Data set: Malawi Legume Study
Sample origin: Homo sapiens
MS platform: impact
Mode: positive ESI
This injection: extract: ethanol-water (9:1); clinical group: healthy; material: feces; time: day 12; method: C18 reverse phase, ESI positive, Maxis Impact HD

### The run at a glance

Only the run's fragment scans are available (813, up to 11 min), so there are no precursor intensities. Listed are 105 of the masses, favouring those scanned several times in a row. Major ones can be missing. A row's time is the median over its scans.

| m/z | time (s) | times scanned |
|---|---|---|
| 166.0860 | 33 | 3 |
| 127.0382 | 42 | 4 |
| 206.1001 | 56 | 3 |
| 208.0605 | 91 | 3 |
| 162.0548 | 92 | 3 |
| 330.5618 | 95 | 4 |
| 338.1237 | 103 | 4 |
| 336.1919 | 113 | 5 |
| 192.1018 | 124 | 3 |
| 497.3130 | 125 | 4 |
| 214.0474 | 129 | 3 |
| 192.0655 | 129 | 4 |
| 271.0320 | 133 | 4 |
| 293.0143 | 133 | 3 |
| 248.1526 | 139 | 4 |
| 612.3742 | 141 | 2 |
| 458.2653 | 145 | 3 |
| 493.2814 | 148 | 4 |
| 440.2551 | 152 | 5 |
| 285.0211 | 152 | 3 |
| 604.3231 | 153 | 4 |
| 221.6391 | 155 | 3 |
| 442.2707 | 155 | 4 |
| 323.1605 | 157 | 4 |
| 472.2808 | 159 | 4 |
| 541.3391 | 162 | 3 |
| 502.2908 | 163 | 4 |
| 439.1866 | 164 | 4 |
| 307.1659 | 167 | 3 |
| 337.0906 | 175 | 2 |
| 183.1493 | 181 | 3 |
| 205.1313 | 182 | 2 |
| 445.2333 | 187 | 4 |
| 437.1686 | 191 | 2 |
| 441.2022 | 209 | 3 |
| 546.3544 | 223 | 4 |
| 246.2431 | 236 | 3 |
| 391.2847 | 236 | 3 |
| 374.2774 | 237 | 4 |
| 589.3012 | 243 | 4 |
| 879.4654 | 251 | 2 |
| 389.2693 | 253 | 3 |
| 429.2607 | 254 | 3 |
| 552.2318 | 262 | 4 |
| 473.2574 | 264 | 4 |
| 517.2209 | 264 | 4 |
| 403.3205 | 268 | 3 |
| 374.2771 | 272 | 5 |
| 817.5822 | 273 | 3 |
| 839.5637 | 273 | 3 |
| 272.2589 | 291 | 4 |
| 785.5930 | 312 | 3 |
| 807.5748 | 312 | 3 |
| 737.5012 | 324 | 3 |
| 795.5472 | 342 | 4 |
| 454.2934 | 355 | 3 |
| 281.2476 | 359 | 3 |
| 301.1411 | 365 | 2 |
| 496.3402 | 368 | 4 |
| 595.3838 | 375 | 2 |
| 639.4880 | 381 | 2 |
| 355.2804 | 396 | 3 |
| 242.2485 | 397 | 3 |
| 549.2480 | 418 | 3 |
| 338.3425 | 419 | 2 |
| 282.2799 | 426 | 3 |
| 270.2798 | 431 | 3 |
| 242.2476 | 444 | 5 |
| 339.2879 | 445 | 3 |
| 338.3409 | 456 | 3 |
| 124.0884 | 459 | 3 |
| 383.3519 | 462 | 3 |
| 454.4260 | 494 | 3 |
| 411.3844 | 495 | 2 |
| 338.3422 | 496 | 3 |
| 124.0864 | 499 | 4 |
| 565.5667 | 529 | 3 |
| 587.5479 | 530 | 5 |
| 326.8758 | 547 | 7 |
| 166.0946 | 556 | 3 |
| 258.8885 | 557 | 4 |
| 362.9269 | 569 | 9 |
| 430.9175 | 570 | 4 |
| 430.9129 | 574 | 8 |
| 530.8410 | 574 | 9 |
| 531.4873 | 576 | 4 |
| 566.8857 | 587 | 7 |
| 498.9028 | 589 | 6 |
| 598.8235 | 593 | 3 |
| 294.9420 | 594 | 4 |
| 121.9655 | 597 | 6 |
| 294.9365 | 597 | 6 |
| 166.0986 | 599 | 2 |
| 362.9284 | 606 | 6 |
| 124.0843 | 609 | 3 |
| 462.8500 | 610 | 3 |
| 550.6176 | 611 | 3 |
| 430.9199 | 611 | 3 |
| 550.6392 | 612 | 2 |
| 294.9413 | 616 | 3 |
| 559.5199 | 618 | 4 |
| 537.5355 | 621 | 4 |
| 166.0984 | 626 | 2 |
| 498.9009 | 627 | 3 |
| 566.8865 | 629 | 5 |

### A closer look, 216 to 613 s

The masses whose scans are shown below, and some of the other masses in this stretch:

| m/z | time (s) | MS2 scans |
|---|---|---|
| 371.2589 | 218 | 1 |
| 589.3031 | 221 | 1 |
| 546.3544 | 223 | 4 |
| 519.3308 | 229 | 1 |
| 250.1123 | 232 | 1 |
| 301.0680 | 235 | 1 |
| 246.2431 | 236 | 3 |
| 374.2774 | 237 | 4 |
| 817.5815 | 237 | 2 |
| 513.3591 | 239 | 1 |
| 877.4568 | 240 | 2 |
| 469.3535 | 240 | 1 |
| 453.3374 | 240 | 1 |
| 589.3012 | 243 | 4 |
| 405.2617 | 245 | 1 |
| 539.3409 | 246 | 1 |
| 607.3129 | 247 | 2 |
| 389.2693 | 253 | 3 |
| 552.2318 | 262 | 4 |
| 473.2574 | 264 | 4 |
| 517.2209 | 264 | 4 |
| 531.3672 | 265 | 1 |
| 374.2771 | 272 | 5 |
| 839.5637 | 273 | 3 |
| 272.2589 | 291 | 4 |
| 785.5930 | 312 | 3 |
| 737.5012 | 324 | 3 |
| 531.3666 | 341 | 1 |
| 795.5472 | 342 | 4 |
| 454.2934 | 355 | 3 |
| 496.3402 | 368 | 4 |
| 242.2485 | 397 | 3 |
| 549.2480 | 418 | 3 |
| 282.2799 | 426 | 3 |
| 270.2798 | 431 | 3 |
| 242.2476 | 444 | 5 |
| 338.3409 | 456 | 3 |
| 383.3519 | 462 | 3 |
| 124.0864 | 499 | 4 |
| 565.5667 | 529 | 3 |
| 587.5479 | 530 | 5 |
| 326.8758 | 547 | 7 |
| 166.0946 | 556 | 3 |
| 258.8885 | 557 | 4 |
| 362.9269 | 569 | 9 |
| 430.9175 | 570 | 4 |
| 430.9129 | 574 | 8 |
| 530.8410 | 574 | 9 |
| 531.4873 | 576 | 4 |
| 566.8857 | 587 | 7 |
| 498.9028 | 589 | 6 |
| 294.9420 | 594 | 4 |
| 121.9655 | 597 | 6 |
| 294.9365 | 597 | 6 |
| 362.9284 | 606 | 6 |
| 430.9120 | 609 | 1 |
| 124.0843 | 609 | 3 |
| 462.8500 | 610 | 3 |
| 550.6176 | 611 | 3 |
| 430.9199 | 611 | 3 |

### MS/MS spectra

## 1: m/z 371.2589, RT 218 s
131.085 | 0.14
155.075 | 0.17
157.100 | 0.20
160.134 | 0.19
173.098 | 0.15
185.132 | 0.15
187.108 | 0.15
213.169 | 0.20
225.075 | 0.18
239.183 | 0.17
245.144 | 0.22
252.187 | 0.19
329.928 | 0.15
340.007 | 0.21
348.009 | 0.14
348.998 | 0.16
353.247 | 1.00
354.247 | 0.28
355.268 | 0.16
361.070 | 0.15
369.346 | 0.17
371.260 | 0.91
Ion formula probably C24H35O3+. Some main peaks are unassigned, so the spectrum may be mixed.

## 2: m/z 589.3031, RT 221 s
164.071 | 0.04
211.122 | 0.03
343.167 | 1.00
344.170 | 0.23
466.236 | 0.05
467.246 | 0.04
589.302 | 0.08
[M+H]+ of C33H40N4O6; best candidate, uncertain: C=CC1=C(C)C(CC2=NC(=Cc3[nH]c(CC4NC(=O)C(C)=C4CC)c(C)c3CCC(=O)O)C(CCC(=O)O)=C2C)NC1=O. Likely class: Tetrapyrroles and derivatives.
Peak assignments: 343.167 C19H23N2O4+
Possible structures for C33H40N4O6 [M+H]+ (probability): C=CC1=C(C)C(CC2=NC(=Cc3[nH]c(CC4NC(=O)C(C)=C4CC)c(C)c3CCC(=O)O)C(CCC(=O)O)=C2C)NC1=O, p=0.59; other, p=0.41

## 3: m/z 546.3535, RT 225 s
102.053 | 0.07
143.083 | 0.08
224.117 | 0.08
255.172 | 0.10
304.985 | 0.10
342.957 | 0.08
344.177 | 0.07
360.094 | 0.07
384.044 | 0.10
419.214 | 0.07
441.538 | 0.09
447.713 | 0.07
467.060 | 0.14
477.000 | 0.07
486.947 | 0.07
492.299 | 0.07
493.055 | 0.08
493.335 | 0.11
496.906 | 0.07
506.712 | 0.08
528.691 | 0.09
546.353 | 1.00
The ion is C30H48N3O6+. This scan alone may not settle the call.

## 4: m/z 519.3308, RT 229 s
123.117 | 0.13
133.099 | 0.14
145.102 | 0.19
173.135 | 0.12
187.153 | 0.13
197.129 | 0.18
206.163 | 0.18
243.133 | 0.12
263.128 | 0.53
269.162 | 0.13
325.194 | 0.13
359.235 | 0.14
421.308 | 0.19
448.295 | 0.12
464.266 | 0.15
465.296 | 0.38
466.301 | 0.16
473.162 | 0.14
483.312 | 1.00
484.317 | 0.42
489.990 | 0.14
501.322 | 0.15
Ion formula probably C30H47O7+.
Peak assignments: 501.322 C30H45O6+; 483.312 C30H43O5+; 465.296 C30H41O4+; 421.308 C29H41O2+; 269.162 C11H25O7+; 263.128 C15H19O4+; 145.102 C11H13+; 123.117 C9H15+

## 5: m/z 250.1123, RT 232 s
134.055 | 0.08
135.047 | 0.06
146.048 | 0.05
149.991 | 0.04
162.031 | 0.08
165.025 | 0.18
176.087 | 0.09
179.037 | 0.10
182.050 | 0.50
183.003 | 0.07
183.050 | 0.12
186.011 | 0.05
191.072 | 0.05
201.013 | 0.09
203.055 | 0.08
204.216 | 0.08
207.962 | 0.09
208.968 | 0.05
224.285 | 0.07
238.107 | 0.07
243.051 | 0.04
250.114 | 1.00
Ion formula probably C11H16N5S+. This scan alone may not settle the call.

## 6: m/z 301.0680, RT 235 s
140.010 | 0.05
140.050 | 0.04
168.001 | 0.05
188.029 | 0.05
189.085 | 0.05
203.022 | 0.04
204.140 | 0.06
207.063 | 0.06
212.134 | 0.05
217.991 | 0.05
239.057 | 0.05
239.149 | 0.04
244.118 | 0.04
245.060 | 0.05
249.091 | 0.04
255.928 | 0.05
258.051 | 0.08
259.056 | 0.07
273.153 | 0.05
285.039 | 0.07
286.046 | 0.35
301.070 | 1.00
Ion formula probably C14H14NaO6+.

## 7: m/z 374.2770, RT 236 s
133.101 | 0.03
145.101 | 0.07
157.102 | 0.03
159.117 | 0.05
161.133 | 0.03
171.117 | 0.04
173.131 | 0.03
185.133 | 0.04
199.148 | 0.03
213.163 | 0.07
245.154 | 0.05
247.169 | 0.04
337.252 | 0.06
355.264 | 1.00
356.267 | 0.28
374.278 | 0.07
By mass alone: 159.117 C12H15+, 145.101 C11H13+. Formula: undetermined. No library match.

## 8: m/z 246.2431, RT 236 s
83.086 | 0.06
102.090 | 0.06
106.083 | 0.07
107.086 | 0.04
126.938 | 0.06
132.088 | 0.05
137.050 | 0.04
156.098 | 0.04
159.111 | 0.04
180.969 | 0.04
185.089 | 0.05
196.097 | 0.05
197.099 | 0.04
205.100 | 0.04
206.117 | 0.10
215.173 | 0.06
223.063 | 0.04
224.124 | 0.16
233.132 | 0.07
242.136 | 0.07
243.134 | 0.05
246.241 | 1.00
Ion formula probably C14H32NO2+.

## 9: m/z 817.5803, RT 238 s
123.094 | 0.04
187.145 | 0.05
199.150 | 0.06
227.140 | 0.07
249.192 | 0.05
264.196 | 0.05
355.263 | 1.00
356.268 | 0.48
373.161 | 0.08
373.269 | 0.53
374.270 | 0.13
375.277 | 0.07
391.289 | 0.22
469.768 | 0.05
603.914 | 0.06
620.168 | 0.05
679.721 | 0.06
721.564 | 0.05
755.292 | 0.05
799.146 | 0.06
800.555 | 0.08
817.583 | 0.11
Ion formula probably C48H81O10+.
Peak assignments: 817.583 precursor; 721.564 C43H77O8+; 375.277 C20H39O6+; 373.161 C28H21O+; 355.263 C24H35O2+

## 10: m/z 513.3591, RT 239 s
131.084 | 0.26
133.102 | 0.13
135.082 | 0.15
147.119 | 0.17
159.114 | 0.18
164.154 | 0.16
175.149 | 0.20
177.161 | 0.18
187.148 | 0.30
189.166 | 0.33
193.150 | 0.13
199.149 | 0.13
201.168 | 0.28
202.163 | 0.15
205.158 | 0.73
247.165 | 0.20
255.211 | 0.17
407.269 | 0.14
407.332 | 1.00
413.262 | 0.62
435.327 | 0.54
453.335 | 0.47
Ion formula probably C32H49O5+.
Peak assignments: 453.335 C30H45O3+; 435.327 C30H43O2+; 407.332 C29H43O+; 255.211 C19H27+; 205.158 C14H21O+; 199.149 C15H19+; 187.148 C14H19+; 175.149 C13H19+; 135.082 C9H11O+; 133.102 C10H13+

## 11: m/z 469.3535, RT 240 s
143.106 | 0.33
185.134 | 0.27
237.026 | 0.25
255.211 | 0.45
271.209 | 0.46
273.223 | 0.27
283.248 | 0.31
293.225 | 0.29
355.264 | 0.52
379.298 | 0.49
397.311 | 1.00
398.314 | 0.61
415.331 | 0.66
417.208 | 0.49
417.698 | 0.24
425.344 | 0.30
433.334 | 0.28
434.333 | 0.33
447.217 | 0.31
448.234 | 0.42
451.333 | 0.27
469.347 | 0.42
Ion formula probably C27H49O6+. Some main peaks are unassigned, so the spectrum may be mixed.

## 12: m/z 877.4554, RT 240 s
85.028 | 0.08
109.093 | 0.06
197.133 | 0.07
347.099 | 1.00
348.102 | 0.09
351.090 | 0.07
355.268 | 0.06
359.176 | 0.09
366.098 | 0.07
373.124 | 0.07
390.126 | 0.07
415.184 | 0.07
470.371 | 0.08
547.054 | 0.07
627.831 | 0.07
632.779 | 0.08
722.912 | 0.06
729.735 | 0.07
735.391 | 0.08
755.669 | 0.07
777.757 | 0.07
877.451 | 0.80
Ion formula probably C44H70NaO16+.
Peak assignments: 877.451 precursor; 415.184 C16H31O12+; 347.099 C14H19O10+; 197.133 C15H17+; 85.028 C4H5O2+

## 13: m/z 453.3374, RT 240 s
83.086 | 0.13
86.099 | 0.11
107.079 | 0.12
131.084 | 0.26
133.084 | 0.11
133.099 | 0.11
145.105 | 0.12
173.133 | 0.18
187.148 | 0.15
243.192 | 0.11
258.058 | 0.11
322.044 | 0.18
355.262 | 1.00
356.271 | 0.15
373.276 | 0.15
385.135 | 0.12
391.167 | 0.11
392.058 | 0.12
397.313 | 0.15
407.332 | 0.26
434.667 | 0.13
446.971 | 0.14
Ion formula probably C30H45O3+.

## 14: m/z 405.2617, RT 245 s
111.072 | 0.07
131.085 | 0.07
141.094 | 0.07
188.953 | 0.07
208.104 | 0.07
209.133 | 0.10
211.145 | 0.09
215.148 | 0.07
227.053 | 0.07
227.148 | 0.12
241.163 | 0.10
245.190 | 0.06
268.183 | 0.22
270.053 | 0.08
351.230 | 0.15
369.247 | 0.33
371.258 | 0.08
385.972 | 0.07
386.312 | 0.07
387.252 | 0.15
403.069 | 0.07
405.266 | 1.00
The ion is C24H37O5+. This scan alone may not settle the call.

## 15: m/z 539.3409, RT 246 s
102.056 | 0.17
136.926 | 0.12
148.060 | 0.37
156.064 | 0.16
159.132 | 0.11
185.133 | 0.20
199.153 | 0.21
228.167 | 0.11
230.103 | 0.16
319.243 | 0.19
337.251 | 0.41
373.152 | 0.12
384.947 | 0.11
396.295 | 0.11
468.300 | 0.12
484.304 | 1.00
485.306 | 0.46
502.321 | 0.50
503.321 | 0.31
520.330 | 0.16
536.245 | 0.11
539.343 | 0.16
Precursor loses 2 H2O to 503.321. By mass alone: 102.056 C4H8NO2+. Formula: undetermined. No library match.

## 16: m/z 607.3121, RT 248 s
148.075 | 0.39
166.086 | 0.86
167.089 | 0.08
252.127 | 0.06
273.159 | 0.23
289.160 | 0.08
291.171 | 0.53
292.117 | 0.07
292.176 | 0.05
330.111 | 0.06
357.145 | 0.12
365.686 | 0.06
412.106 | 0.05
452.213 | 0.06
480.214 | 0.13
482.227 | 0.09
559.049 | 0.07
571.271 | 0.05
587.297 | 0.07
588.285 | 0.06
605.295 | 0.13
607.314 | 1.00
Ion C33H43N4O7+, likely [M+H]+ of C33H42N4O7; structure open. Likely class: Tetrapyrroles and derivatives.
Peak assignments: 607.314 precursor; 482.227 C26H32N3O6+; 357.145 C19H21N2O5+; 291.171 C16H23N2O3+; 289.160 C21H21O+; 273.159 C16H21N2O2+; 166.086 C9H12NO2+; 148.075 C9H10NO+

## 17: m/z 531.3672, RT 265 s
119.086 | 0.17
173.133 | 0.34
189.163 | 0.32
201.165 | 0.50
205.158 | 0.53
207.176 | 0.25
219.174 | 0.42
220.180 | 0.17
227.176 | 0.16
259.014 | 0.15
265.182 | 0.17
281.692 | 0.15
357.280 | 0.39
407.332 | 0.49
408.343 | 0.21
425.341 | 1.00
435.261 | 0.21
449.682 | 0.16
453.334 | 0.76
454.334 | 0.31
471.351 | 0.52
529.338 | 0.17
Ion formula probably C32H51O6+.
Peak assignments: 453.334 C30H45O3+; 425.341 C29H45O2+; 407.332 C29H43O+; 357.280 C24H37O2+; 219.174 C15H23O+; 207.176 C14H23O+; 205.158 C14H21O+; 201.165 C15H21+; 189.163 C14H21+; 173.133 C13H17+; 119.086 C9H11+

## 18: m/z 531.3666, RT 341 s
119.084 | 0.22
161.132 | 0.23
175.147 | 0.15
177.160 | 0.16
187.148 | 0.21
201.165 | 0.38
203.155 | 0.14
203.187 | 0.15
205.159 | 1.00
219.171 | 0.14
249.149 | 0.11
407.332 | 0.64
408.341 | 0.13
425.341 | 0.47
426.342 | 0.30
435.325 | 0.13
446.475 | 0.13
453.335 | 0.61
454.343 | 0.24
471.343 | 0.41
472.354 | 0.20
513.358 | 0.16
Ion formula probably C32H51O6+.
Peak assignments: 513.358 C32H49O5+; 471.343 C30H47O4+; 453.335 C30H45O3+; 435.325 C30H43O2+; 425.341 C29H45O2+; 407.332 C29H43O+; 249.149 C15H21O3+; 205.159 C14H21O+; 201.165 C15H21+; 187.148 C14H19+; 161.132 C12H17+
Possible structures for C32H50O6 [M+H]+ (probability): CC(=O)OC1(C)CCC2(C(=O)O)CCC3(C)C(=CCC4C5(C)CC(O)C(O)C(C)(C)C5CCC43C)C2C1C, p=0.15; CC(=O)OC1CC2(C)C(CCC3(C)C2CC=C2C4C(C)C(C)CCC4(C(=O)O)CCC23C)C(C)(CO)C1O, p=0.06; other, p=0.79

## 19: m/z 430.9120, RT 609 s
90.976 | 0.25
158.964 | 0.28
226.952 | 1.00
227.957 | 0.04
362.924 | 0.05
Reads as salt cluster ion.

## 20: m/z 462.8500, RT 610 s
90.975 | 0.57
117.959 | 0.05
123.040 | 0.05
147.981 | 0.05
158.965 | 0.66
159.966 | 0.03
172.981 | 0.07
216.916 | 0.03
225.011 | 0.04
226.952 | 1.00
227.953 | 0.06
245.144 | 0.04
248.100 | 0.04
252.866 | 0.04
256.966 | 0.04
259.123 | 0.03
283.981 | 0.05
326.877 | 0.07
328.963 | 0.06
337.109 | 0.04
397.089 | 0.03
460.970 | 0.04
Likely salt cluster ion: C4H8O10Cl2Na6K+. This scan alone may not settle the call.

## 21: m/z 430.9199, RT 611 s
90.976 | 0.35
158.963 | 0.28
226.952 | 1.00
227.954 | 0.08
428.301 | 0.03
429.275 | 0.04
Reads as inorganic or metal-containing ion.

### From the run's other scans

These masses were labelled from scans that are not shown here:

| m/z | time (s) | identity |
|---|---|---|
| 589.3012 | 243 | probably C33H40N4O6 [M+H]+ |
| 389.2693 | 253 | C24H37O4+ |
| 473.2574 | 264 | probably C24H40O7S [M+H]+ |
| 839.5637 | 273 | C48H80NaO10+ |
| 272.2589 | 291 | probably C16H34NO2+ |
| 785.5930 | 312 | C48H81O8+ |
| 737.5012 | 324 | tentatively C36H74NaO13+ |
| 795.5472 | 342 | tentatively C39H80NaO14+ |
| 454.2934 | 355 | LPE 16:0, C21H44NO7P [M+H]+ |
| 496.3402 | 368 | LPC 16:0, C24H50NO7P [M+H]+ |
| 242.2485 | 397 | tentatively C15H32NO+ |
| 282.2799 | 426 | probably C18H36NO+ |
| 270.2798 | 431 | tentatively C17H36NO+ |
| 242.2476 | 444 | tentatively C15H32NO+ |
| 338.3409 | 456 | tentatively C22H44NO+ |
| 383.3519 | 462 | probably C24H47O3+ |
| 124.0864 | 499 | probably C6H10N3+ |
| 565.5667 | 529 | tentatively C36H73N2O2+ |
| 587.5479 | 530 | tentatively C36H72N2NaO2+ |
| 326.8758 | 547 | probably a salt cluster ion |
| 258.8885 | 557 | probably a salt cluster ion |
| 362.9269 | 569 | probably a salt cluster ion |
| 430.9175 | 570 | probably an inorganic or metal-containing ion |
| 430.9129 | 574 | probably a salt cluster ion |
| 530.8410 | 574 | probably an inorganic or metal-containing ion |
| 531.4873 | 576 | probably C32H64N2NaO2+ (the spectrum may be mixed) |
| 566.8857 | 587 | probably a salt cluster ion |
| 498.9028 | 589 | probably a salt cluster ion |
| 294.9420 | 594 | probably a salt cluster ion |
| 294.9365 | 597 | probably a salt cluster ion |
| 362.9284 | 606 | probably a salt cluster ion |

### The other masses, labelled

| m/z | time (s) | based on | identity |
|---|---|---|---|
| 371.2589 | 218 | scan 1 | tentatively C24H35O3+ (the spectrum may be mixed) |
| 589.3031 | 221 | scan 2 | tentatively C=CC1=C(C)C(CC2=NC(=Cc3[nH]c(CC4NC(=O)C(C)=C4CC)c(C)c3CCC(=O)O)C(CCC(=O)O)=C2C)NC1=O, C33H40N4O6 [M+H]+ |
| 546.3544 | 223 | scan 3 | probably C30H48N3O6+ |
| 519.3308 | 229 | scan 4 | tentatively C30H47O7+ |
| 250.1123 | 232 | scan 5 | tentatively C11H16N5S+ |
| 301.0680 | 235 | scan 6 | tentatively C14H14NaO6+ |
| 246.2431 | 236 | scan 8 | tentatively C14H32NO2+ |
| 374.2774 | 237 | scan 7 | unknown |
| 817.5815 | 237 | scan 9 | tentatively C48H81O10+ |
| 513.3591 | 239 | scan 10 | tentatively C32H49O5+ |
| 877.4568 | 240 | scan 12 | tentatively C44H70NaO16+ |
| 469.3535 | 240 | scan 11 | tentatively C27H49O6+ (the spectrum may be mixed) |
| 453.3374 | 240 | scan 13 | tentatively C30H45O3+ |
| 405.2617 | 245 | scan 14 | probably C24H37O5+ |
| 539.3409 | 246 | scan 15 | unknown |
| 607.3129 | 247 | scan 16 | probably C33H42N4O7 [M+H]+ |
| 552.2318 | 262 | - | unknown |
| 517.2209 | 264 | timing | probably [M+2Na-H]+ of the molecule that gives 473.2574 (C24H40O7S) |
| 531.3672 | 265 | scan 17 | tentatively C32H51O6+ |
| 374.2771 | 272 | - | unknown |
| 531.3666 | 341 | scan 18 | tentatively C32H51O6+ |
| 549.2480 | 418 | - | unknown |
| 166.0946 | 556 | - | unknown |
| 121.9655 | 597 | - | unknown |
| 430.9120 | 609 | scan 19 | probably a salt cluster ion |
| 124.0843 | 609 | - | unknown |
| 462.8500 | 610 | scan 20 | probably a salt cluster ion |
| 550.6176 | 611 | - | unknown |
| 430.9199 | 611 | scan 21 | probably an inorganic or metal-containing ion |

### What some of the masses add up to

- At 264 s, 2 masses probably come from one molecule, C24H40O7S: 473.2574 [M+H]+ and 517.2209 [M+2Na-H]+.